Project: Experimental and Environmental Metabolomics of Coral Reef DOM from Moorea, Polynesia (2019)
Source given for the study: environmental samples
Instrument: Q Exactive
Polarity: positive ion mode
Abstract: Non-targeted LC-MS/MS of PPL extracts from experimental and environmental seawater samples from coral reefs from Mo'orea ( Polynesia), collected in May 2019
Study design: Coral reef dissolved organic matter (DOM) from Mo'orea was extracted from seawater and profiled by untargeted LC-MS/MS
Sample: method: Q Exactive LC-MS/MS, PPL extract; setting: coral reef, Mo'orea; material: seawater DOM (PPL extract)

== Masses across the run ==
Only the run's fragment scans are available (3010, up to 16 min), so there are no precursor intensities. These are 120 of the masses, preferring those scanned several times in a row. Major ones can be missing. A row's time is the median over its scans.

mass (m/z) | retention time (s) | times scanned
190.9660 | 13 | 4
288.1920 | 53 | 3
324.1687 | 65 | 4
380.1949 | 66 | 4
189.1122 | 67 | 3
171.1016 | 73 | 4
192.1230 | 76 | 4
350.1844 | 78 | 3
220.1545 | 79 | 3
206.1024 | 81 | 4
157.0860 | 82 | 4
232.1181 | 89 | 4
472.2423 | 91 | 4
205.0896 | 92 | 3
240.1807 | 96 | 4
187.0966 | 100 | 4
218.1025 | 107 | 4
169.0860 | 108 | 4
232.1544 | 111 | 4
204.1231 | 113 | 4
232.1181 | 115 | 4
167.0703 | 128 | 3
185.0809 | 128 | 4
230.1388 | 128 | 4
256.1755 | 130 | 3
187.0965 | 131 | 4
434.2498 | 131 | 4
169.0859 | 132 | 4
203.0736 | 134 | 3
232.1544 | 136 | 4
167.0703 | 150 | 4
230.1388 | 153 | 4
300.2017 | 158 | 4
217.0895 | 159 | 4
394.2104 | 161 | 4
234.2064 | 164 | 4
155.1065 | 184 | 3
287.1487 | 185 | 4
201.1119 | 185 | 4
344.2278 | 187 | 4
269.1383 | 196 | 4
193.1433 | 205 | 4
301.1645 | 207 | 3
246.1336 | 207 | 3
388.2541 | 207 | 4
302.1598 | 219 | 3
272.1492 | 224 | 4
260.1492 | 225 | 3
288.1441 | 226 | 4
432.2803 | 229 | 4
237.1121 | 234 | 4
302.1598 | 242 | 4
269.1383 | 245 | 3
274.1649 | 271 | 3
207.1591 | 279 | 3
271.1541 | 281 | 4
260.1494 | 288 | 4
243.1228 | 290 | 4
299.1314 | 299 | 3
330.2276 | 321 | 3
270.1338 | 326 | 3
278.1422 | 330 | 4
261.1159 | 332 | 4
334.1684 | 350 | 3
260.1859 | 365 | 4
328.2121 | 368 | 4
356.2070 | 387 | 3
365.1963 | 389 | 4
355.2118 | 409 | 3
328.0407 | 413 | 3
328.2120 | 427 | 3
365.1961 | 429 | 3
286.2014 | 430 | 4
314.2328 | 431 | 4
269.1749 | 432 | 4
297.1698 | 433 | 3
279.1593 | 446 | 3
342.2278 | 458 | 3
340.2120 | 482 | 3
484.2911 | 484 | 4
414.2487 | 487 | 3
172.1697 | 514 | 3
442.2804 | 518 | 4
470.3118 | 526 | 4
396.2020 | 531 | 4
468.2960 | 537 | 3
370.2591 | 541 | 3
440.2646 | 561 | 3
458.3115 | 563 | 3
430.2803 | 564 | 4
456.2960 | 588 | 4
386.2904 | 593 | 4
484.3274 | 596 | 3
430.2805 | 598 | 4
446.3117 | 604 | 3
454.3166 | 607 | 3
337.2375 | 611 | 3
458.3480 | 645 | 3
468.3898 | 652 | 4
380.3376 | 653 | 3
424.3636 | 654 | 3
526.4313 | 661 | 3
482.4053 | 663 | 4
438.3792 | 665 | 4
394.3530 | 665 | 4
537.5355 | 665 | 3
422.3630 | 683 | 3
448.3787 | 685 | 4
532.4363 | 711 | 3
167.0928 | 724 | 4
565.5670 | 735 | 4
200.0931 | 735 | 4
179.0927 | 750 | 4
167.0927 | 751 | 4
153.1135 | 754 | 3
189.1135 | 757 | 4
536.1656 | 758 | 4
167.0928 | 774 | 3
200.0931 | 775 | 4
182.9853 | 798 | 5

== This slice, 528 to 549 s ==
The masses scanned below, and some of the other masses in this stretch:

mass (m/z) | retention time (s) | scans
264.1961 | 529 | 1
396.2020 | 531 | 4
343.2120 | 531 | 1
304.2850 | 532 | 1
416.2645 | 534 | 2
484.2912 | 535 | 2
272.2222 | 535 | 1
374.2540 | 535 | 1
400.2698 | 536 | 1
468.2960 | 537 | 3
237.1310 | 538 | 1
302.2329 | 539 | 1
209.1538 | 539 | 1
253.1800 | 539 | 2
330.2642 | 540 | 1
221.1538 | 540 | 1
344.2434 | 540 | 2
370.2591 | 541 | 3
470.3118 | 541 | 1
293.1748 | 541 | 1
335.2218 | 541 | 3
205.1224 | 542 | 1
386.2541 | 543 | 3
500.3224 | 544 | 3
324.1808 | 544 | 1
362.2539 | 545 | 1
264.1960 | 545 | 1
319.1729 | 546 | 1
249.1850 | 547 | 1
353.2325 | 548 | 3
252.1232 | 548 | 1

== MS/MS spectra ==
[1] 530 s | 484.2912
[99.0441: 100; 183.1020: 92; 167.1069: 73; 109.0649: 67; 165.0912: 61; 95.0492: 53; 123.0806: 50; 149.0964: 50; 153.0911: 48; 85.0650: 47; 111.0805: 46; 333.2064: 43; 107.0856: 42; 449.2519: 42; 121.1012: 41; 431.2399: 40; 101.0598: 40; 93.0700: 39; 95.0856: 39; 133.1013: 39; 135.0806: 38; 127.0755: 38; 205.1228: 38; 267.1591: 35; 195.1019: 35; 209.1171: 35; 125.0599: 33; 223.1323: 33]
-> Ion C25H42NO8+, likely [M+NH4]+ of C25H38O8; structure open. Confidence 0.96.
Peak assignments:
- 85.0650 C5H9O+
- 93.0700 C7H9+
- 95.0492 C6H7O+
- 95.0856 C7H11+
- 99.0441 C5H7O2+
- 101.0598 C5H9O2+
- 107.0856 C8H11+
- 109.0649 C7H9O+
- 111.0805 C7H11O+
- 127.0755 C7H11O2+
- 153.0911 C9H13O2+
- 183.1020 C10H15O3+
- 195.1019 C11H15O3+
- 205.1228 C13H17O2+
- 209.1171 C12H17O3+
- 223.1323 C13H19O3+
- 267.1591 C15H23O4+
- 333.2064 C20H29O4+

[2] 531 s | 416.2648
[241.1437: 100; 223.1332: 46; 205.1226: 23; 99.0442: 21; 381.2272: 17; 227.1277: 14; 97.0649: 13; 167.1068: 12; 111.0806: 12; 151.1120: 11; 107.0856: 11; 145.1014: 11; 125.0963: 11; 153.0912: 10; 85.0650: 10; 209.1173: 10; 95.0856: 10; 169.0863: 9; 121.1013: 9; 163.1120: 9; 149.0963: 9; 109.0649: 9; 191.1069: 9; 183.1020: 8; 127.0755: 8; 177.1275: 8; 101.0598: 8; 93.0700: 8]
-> Ion C21H38NO7+, likely [M+NH4]+ of C21H34O7; structure open. Confidence 0.98.
Peak assignments:
- 85.0650 C5H9O+
- 93.0700 C7H9+
- 95.0856 C7H11+
- 97.0649 C6H9O+
- 99.0442 C5H7O2+
- 101.0598 C5H9O2+
- 107.0856 C8H11+
- 109.0649 C7H9O+
- 111.0806 C7H11O+
- 125.0963 C8H13O+
- 127.0755 C7H11O2+
- 145.1014 C11H13+
- 151.1120 C10H15O+
- 153.0912 C9H13O2+
- 163.1120 C11H15O+
- 169.0863 C9H13O3+
- 177.1275 C12H17O+
- 183.1020 C10H15O3+
- 191.1069 C12H15O2+
- 205.1226 C13H17O2+
- 209.1173 C12H17O3+
- 223.1332 C13H19O3+
- 227.1277 C12H19O4+
- 241.1437 C13H21O4+
- 381.2272 C21H33O6+

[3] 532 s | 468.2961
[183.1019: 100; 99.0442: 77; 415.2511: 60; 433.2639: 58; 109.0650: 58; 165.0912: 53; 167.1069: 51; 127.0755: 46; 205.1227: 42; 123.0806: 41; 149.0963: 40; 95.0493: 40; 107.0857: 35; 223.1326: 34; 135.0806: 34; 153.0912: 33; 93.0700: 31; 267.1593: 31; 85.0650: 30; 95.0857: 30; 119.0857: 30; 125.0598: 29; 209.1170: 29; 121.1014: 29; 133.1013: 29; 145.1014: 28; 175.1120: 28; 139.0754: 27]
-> Ion C25H42NO7+, likely [M+NH4]+ of C25H38O7; structure open. Confidence 0.88.
Peak assignments:
- 85.0650 C5H9O+
- 93.0700 C7H9+
- 95.0493 C6H7O+
- 95.0857 C7H11+
- 99.0442 C5H7O2+
- 107.0857 C8H11+
- 109.0650 C7H9O+
- 119.0857 C9H11+
- 127.0755 C7H11O2+
- 139.0754 C8H11O2+
- 145.1014 C11H13+
- 153.0912 C9H13O2+
- 175.1120 C12H15O+
- 183.1019 C10H15O3+
- 205.1227 C13H17O2+
- 209.1170 C12H17O3+
- 223.1326 C13H19O3+
- 267.1593 C15H23O4+

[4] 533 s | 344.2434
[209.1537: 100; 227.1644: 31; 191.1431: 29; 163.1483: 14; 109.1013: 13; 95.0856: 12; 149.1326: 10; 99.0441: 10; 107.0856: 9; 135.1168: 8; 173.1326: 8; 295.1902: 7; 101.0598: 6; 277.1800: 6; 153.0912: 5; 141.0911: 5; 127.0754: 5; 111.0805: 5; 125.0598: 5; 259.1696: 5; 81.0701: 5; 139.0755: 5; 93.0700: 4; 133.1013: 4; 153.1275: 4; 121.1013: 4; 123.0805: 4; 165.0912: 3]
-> Ion C18H34NO5+, likely [M+NH4]+ of C18H30O5; structure open. Confidence 0.98.
Peak assignments:
- 81.0701 C6H9+
- 93.0700 C7H9+
- 95.0856 C7H11+
- 99.0441 C5H7O2+
- 101.0598 C5H9O2+
- 107.0856 C8H11+
- 109.1013 C8H13+
- 111.0805 C7H11O+
- 127.0754 C7H11O2+
- 135.1168 C10H15+
- 139.0755 C8H11O2+
- 141.0911 C8H13O2+
- 149.1326 C11H17+
- 153.0912 C9H13O2+
- 153.1275 C10H17O+
- 163.1483 C12H19+
- 173.1326 C13H17+
- 209.1537 C13H21O2+
- 227.1644 C13H23O3+
- 259.1696 C17H23O2+
- 277.1800 C17H25O3+
- 295.1902 C17H27O4+

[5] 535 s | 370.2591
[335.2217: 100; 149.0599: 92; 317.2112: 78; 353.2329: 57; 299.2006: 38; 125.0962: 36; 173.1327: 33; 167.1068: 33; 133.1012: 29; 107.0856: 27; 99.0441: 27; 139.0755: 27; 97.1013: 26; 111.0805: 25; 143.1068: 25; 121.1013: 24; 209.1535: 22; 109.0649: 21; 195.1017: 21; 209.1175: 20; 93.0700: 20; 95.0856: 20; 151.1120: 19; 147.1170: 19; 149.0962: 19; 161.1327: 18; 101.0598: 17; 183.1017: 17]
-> Ion C20H36NO5+, likely [M+NH4]+ of C20H32O5; structure open. Confidence 0.97.
Peak assignments:
- 93.0700 C7H9+
- 95.0856 C7H11+
- 97.1013 C7H13+
- 99.0441 C5H7O2+
- 101.0598 C5H9O2+
- 107.0856 C8H11+
- 109.0649 C7H9O+
- 111.0805 C7H11O+
- 125.0962 C8H13O+
- 139.0755 C8H11O2+
- 143.1068 C8H15O2+
- 147.1170 C11H15+
- 149.0599 C9H9O2+
- 151.1120 C10H15O+
- 161.1327 C12H17+
- 173.1327 C13H17+
- 183.1017 C10H15O3+
- 195.1017 C11H15O3+
- 209.1175 C12H17O3+
- 209.1535 C13H21O2+
- 299.2006 C20H27O2+
- 317.2112 C20H29O3+
- 335.2217 C20H31O4+
- 353.2329 C20H33O5+

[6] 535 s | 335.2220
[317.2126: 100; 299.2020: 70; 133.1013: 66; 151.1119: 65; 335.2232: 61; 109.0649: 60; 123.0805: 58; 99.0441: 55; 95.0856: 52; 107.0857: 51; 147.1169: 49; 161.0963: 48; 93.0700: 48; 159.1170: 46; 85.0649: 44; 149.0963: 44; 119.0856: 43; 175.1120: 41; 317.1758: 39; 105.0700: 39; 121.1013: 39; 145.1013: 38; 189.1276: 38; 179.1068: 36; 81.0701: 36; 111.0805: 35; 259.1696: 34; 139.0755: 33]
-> The ion is C20H31O4+. Confidence 1.00.
Peak assignments:
- 81.0701 C6H9+
- 85.0649 C5H9O+
- 93.0700 C7H9+
- 95.0856 C7H11+
- 99.0441 C5H7O2+
- 105.0700 C8H9+
- 107.0857 C8H11+
- 109.0649 C7H9O+
- 111.0805 C7H11O+
- 119.0856 C9H11+
- 139.0755 C8H11O2+
- 145.1013 C11H13+
- 147.1169 C11H15+
- 151.1119 C10H15O+
- 159.1170 C12H15+
- 161.0963 C11H13O+
- 175.1120 C12H15O+
- 179.1068 C11H15O2+
- 189.1276 C13H17O+
- 259.1696 C17H23O2+
- 335.2232 precursor

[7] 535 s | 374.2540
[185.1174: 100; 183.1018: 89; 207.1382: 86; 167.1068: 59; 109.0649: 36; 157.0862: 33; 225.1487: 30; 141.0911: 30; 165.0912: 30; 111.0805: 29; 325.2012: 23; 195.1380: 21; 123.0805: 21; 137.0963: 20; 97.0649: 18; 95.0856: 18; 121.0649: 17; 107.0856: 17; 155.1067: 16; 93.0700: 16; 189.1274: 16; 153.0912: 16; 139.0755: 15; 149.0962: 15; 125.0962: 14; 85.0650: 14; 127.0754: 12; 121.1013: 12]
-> Ion C19H36NO6+, likely [M+NH4]+ of C19H32O6; structure open. Confidence 0.87.
Peak assignments:
- 85.0650 C5H9O+
- 93.0700 C7H9+
- 95.0856 C7H11+
- 97.0649 C6H9O+
- 107.0856 C8H11+
- 109.0649 C7H9O+
- 111.0805 C7H11O+
- 121.0649 C8H9O+
- 125.0962 C8H13O+
- 127.0754 C7H11O2+
- 137.0963 C9H13O+
- 139.0755 C8H11O2+
- 141.0911 C8H13O2+
- 153.0912 C9H13O2+
- 155.1067 C9H15O2+
- 157.0862 C8H13O3+
- 183.1018 C10H15O3+
- 185.1174 C10H17O3+
- 189.1274 C13H17O+
- 195.1380 C12H19O2+
- 225.1487 C13H21O3+
- 325.2012 C18H29O5+

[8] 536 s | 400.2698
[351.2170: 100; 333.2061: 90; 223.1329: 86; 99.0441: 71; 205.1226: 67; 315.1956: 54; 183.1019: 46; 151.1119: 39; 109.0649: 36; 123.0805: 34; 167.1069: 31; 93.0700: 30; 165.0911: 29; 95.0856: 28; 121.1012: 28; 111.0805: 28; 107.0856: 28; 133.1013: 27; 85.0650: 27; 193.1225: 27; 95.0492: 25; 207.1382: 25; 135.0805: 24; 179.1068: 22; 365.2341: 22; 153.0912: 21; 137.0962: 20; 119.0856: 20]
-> Ion C21H38NO6+, likely [M+NH4]+ of C21H34O6; structure open. Confidence 0.90.
Peak assignments:
- 85.0650 C5H9O+
- 93.0700 C7H9+
- 95.0492 C6H7O+
- 95.0856 C7H11+
- 99.0441 C5H7O2+
- 107.0856 C8H11+
- 109.0649 C7H9O+
- 111.0805 C7H11O+
- 119.0856 C9H11+
- 137.0962 C9H13O+
- 151.1119 C10H15O+
- 153.0912 C9H13O2+
- 179.1068 C11H15O2+
- 183.1019 C10H15O3+
- 193.1225 C12H17O2+
- 205.1226 C13H17O2+
- 207.1382 C13H19O2+
- 223.1329 C13H19O3+
- 315.1956 C20H27O3+
- 333.2061 C20H29O4+
- 351.2170 C20H31O5+

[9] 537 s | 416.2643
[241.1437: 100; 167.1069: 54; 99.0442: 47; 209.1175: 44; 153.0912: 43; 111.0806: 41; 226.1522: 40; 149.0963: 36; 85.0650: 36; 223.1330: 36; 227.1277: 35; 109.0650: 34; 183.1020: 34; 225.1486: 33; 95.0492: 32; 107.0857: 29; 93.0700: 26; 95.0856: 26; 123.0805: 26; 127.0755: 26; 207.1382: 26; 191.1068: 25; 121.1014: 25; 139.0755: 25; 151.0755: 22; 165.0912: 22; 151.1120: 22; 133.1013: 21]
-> Ion C21H38NO7+, likely [M+NH4]+ of C21H34O7; structure open. Confidence 0.97.
Peak assignments:
- 85.0650 C5H9O+
- 93.0700 C7H9+
- 95.0492 C6H7O+
- 95.0856 C7H11+
- 99.0442 C5H7O2+
- 107.0857 C8H11+
- 109.0650 C7H9O+
- 111.0806 C7H11O+
- 127.0755 C7H11O2+
- 139.0755 C8H11O2+
- 151.0755 C9H11O2+
- 151.1120 C10H15O+
- 153.0912 C9H13O2+
- 183.1020 C10H15O3+
- 191.1068 C12H15O2+
- 207.1382 C13H19O2+
- 209.1175 C12H17O3+
- 223.1330 C13H19O3+
- 225.1486 C13H21O3+
- 227.1277 C12H19O4+
- 241.1437 C13H21O4+

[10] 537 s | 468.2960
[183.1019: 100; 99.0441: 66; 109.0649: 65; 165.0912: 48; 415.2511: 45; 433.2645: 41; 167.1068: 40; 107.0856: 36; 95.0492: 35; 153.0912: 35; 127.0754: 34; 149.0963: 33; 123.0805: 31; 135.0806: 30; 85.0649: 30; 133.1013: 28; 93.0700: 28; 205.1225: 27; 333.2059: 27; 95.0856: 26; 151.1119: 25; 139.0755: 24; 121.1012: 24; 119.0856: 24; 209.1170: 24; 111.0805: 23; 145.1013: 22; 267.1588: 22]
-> Ion C25H42NO7+, likely [M+NH4]+ of C25H38O7; structure open. Confidence 0.87.
Peak assignments:
- 85.0649 C5H9O+
- 93.0700 C7H9+
- 95.0492 C6H7O+
- 95.0856 C7H11+
- 99.0441 C5H7O2+
- 107.0856 C8H11+
- 109.0649 C7H9O+
- 111.0805 C7H11O+
- 119.0856 C9H11+
- 127.0754 C7H11O2+
- 139.0755 C8H11O2+
- 145.1013 C11H13+
- 151.1119 C10H15O+
- 153.0912 C9H13O2+
- 183.1019 C10H15O3+
- 205.1225 C13H17O2+
- 209.1170 C12H17O3+
- 267.1588 C15H23O4+
- 333.2059 C20H29O4+

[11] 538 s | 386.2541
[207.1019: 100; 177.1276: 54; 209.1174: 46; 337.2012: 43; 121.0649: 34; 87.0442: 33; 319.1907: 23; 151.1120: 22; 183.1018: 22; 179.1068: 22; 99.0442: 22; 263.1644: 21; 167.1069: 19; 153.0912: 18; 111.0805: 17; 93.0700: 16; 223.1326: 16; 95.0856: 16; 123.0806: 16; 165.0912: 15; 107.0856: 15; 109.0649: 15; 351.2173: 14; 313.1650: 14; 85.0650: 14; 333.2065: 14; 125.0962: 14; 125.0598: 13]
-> Ion C20H36NO6+, likely [M+NH4]+ of C20H32O6; structure open. Confidence 0.97.
Peak assignments:
- 85.0650 C5H9O+
- 87.0442 C4H7O2+
- 93.0700 C7H9+
- 95.0856 C7H11+
- 99.0442 C5H7O2+
- 107.0856 C8H11+
- 109.0649 C7H9O+
- 111.0805 C7H11O+
- 121.0649 C8H9O+
- 125.0962 C8H13O+
- 151.1120 C10H15O+
- 153.0912 C9H13O2+
- 177.1276 C12H17O+
- 179.1068 C11H15O2+
- 183.1018 C10H15O3+
- 207.1019 C12H15O3+
- 209.1174 C12H17O3+
- 223.1326 C13H19O3+
- 313.1650 C16H25O6+
- 319.1907 C19H27O4+
- 333.2065 C20H29O4+
- 337.2012 C19H29O5+
- 351.2173 C20H31O5+

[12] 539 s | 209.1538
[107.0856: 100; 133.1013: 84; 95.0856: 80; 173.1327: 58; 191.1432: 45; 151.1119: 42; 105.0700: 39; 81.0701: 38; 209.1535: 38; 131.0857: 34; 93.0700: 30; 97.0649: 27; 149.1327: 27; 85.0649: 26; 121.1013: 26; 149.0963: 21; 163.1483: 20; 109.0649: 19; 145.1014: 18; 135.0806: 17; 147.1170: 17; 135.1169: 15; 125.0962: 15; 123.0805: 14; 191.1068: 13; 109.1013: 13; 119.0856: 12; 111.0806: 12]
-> The ion is C13H21O2+. Confidence 1.00.
Peak assignments:
- 81.0701 C6H9+
- 85.0649 C5H9O+
- 93.0700 C7H9+
- 95.0856 C7H11+
- 97.0649 C6H9O+
- 105.0700 C8H9+
- 107.0856 C8H11+
- 109.0649 C7H9O+
- 109.1013 C8H13+
- 111.0806 C7H11O+
- 119.0856 C9H11+
- 125.0962 C8H13O+
- 131.0857 C10H11+
- 135.1169 C10H15+
- 145.1014 C11H13+
- 147.1170 C11H15+
- 149.1327 C11H17+
- 151.1119 C10H15O+
- 163.1483 C12H19+
- 173.1327 C13H17+
- 191.1432 C13H19O+
- 209.1535 precursor

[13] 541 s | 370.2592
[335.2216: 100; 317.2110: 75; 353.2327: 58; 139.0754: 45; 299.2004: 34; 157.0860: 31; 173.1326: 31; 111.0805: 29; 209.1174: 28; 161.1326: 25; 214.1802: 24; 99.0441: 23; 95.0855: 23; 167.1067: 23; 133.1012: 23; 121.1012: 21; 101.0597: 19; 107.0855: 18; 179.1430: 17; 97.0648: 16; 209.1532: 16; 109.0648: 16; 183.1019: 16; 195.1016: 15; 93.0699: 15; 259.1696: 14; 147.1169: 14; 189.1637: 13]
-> The ion is C20H36NO5+. Confidence 1.00.
Peak assignments:
- 93.0699 C7H9+
- 95.0855 C7H11+
- 97.0648 C6H9O+
- 99.0441 C5H7O2+
- 101.0597 C5H9O2+
- 107.0855 C8H11+
- 109.0648 C7H9O+
- 111.0805 C7H11O+
- 139.0754 C8H11O2+
- 147.1169 C11H15+
- 157.0860 C8H13O3+
- 161.1326 C12H17+
- 173.1326 C13H17+
- 179.1430 C12H19O+
- 183.1019 C10H15O3+
- 189.1637 C14H21+
- 195.1016 C11H15O3+
- 209.1174 C12H17O3+
- 209.1532 C13H21O2+
- 214.1802 C12H24NO2+
- 259.1696 C17H23O2+
- 299.2004 C20H27O2+
- 317.2110 C20H29O3+
- 335.2216 C20H31O4+
- 353.2327 C20H33O5+

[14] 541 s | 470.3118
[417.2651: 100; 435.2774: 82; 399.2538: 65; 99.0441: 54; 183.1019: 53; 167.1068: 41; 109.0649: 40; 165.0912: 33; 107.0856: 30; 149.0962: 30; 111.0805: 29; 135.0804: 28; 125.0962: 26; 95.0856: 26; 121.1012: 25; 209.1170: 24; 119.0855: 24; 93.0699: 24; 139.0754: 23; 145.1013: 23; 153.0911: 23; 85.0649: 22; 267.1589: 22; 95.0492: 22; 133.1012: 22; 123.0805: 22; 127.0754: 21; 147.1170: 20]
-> Ion C25H44NO7+, likely [M+NH4]+ of C25H40O7; structure open. Confidence 0.90.
Peak assignments:
- 85.0649 C5H9O+
- 93.0699 C7H9+
- 95.0492 C6H7O+
- 95.0856 C7H11+
- 99.0441 C5H7O2+
- 107.0856 C8H11+
- 109.0649 C7H9O+
- 111.0805 C7H11O+
- 119.0855 C9H11+
- 125.0962 C8H13O+
- 127.0754 C7H11O2+
- 139.0754 C8H11O2+
- 145.1013 C11H13+
- 147.1170 C11H15+
- 153.0911 C9H13O2+
- 183.1019 C10H15O3+
- 209.1170 C12H17O3+
- 267.1589 C15H23O4+
- 399.2538 C25H35O4+
- 417.2651 C25H37O5+

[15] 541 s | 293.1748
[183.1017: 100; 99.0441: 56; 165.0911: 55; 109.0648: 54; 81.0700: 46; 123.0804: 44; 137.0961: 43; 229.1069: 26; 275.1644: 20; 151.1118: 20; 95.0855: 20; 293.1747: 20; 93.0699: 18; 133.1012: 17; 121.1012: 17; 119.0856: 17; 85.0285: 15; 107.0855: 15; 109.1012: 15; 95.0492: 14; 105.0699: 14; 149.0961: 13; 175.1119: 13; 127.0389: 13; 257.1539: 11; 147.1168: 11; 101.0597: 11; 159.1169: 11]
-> The ion is C17H25O4+. Confidence 0.98.
Peak assignments:
- 81.0700 C6H9+
- 85.0285 C4H5O2+
- 93.0699 C7H9+
- 95.0492 C6H7O+
- 95.0855 C7H11+
- 99.0441 C5H7O2+
- 101.0597 C5H9O2+
- 105.0699 C8H9+
- 107.0855 C8H11+
- 109.0648 C7H9O+
- 109.1012 C8H13+
- 119.0856 C9H11+
- 127.0389 C6H7O3+
- 137.0961 C9H13O+
- 147.1168 C11H15+
- 151.1118 C10H15O+
- 159.1169 C12H15+
- 175.1119 C12H15O+
- 183.1017 C10H15O3+
- 257.1539 C17H21O2+
- 275.1644 C17H23O3+
- 293.1747 precursor

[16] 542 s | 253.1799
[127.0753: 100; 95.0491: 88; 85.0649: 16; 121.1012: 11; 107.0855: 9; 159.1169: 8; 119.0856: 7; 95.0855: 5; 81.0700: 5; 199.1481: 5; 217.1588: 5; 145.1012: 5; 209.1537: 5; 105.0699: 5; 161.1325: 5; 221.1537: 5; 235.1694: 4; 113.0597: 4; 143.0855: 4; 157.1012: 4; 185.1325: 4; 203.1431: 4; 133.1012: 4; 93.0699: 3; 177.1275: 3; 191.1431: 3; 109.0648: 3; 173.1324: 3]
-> The ion is C15H25O3+. Confidence 1.00.
Peak assignments:
- 81.0700 C6H9+
- 85.0649 C5H9O+
- 95.0491 C6H7O+
- 95.0855 C7H11+
- 105.0699 C8H9+
- 107.0855 C8H11+
- 113.0597 C6H9O2+
- 119.0856 C9H11+
- 127.0753 C7H11O2+
- 159.1169 C12H15+
- 161.1325 C12H17+
- 199.1481 C15H19+
- 209.1537 C13H21O2+
- 217.1588 C15H21O+
- 221.1537 C14H21O2+
- 235.1694 C15H23O2+

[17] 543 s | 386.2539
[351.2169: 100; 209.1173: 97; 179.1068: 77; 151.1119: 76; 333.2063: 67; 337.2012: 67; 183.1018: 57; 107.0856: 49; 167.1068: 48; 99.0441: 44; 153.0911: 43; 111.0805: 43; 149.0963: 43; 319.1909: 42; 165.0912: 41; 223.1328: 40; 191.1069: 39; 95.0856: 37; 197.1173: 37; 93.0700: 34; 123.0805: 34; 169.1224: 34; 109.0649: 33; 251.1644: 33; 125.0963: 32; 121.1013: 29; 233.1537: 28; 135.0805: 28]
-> The ion is C20H36NO6+. Confidence 0.99.
Peak assignments:
- 93.0700 C7H9+
- 95.0856 C7H11+
- 99.0441 C5H7O2+
- 107.0856 C8H11+
- 109.0649 C7H9O+
- 111.0805 C7H11O+
- 125.0963 C8H13O+
- 151.1119 C10H15O+
- 153.0911 C9H13O2+
- 169.1224 C10H17O2+
- 179.1068 C11H15O2+
- 183.1018 C10H15O3+
- 191.1069 C12H15O2+
- 197.1173 C11H17O3+
- 209.1173 C12H17O3+
- 223.1328 C13H19O3+
- 251.1644 C15H23O3+
- 319.1909 C19H27O4+
- 333.2063 C20H29O4+
- 337.2012 C19H29O5+
- 351.2169 C20H31O5+

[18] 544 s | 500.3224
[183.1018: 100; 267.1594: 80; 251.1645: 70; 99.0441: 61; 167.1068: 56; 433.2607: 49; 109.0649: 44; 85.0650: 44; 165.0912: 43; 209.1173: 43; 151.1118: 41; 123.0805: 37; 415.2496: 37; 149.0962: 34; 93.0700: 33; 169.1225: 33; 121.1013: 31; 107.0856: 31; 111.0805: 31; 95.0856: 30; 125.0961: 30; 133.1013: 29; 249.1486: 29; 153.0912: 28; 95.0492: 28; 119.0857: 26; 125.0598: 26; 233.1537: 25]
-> Ion C26H46NO8+, likely [M+NH4]+ of C26H42O8; structure open. Confidence 0.91.
Peak assignments:
- 85.0650 C5H9O+
- 93.0700 C7H9+
- 95.0492 C6H7O+
- 95.0856 C7H11+
- 99.0441 C5H7O2+
- 107.0856 C8H11+
- 109.0649 C7H9O+
- 111.0805 C7H11O+
- 119.0857 C9H11+
- 125.0961 C8H13O+
- 151.1118 C10H15O+
- 153.0912 C9H13O2+
- 169.1225 C10H17O2+
- 183.1018 C10H15O3+
- 209.1173 C12H17O3+
- 233.1537 C15H21O2+
- 249.1486 C15H21O3+
- 251.1645 C15H23O3+
- 267.1594 C15H23O4+

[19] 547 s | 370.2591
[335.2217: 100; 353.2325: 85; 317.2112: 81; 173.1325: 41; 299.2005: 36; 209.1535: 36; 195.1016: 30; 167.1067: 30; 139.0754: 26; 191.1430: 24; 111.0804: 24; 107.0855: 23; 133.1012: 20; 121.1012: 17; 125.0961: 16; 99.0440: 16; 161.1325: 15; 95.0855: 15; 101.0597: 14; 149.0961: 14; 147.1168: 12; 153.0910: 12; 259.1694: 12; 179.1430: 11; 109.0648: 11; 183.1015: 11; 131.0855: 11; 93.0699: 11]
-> Ion C20H36NO5+, likely [M+NH4]+ of C20H32O5; structure open. Confidence 0.99.
Peak assignments:
- 93.0699 C7H9+
- 95.0855 C7H11+
- 99.0440 C5H7O2+
- 101.0597 C5H9O2+
- 107.0855 C8H11+
- 109.0648 C7H9O+
- 111.0804 C7H11O+
- 125.0961 C8H13O+
- 131.0855 C10H11+
- 139.0754 C8H11O2+
- 147.1168 C11H15+
- 153.0910 C9H13O2+
- 161.1325 C12H17+
- 173.1325 C13H17+
- 179.1430 C12H19O+
- 183.1015 C10H15O3+
- 191.1430 C13H19O+
- 195.1016 C11H15O3+
- 209.1535 C13H21O2+
- 259.1694 C17H23O2+
- 299.2005 C20H27O2+
- 317.2112 C20H29O3+
- 335.2217 C20H31O4+
- 353.2325 C20H33O5+

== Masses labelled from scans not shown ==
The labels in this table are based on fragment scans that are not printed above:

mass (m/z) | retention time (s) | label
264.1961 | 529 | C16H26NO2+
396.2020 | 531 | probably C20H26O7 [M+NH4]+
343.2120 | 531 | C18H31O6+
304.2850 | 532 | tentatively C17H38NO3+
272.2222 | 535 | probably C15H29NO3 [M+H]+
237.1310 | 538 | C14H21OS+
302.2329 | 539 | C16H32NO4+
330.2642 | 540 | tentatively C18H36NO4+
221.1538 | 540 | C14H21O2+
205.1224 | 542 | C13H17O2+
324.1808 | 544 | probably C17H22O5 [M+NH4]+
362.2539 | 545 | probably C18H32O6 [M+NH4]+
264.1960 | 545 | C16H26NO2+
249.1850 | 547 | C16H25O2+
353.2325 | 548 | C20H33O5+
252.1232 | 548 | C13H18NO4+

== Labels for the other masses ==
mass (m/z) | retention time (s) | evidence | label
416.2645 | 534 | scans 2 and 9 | probably C21H34O7 [M+NH4]+
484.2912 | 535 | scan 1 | probably C25H38O8 [M+NH4]+
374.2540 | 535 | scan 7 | probably C19H32O6 [M+NH4]+
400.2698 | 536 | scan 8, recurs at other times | probably C21H34O6 [M+NH4]+ (perhaps background, or a peak's tail)
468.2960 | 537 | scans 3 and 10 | probably C25H38O7 [M+NH4]+
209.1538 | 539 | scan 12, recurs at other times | C13H21O2+ (perhaps background, or a peak's tail)
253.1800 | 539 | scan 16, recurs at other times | C15H25O3+ (perhaps background, or a peak's tail)
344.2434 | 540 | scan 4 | probably C18H30O5 [M+NH4]+
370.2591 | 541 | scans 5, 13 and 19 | probably C20H32O5 [M+NH4]+
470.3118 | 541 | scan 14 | probably C25H40O7 [M+NH4]+
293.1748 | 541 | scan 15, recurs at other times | C17H25O4+ (perhaps background, or a peak's tail)
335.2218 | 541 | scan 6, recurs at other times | C20H31O4+ (perhaps background, or a peak's tail)
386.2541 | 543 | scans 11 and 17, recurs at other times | probably C20H32O6 [M+NH4]+ (perhaps background, or a peak's tail)
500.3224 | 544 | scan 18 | probably C26H42O8 [M+NH4]+
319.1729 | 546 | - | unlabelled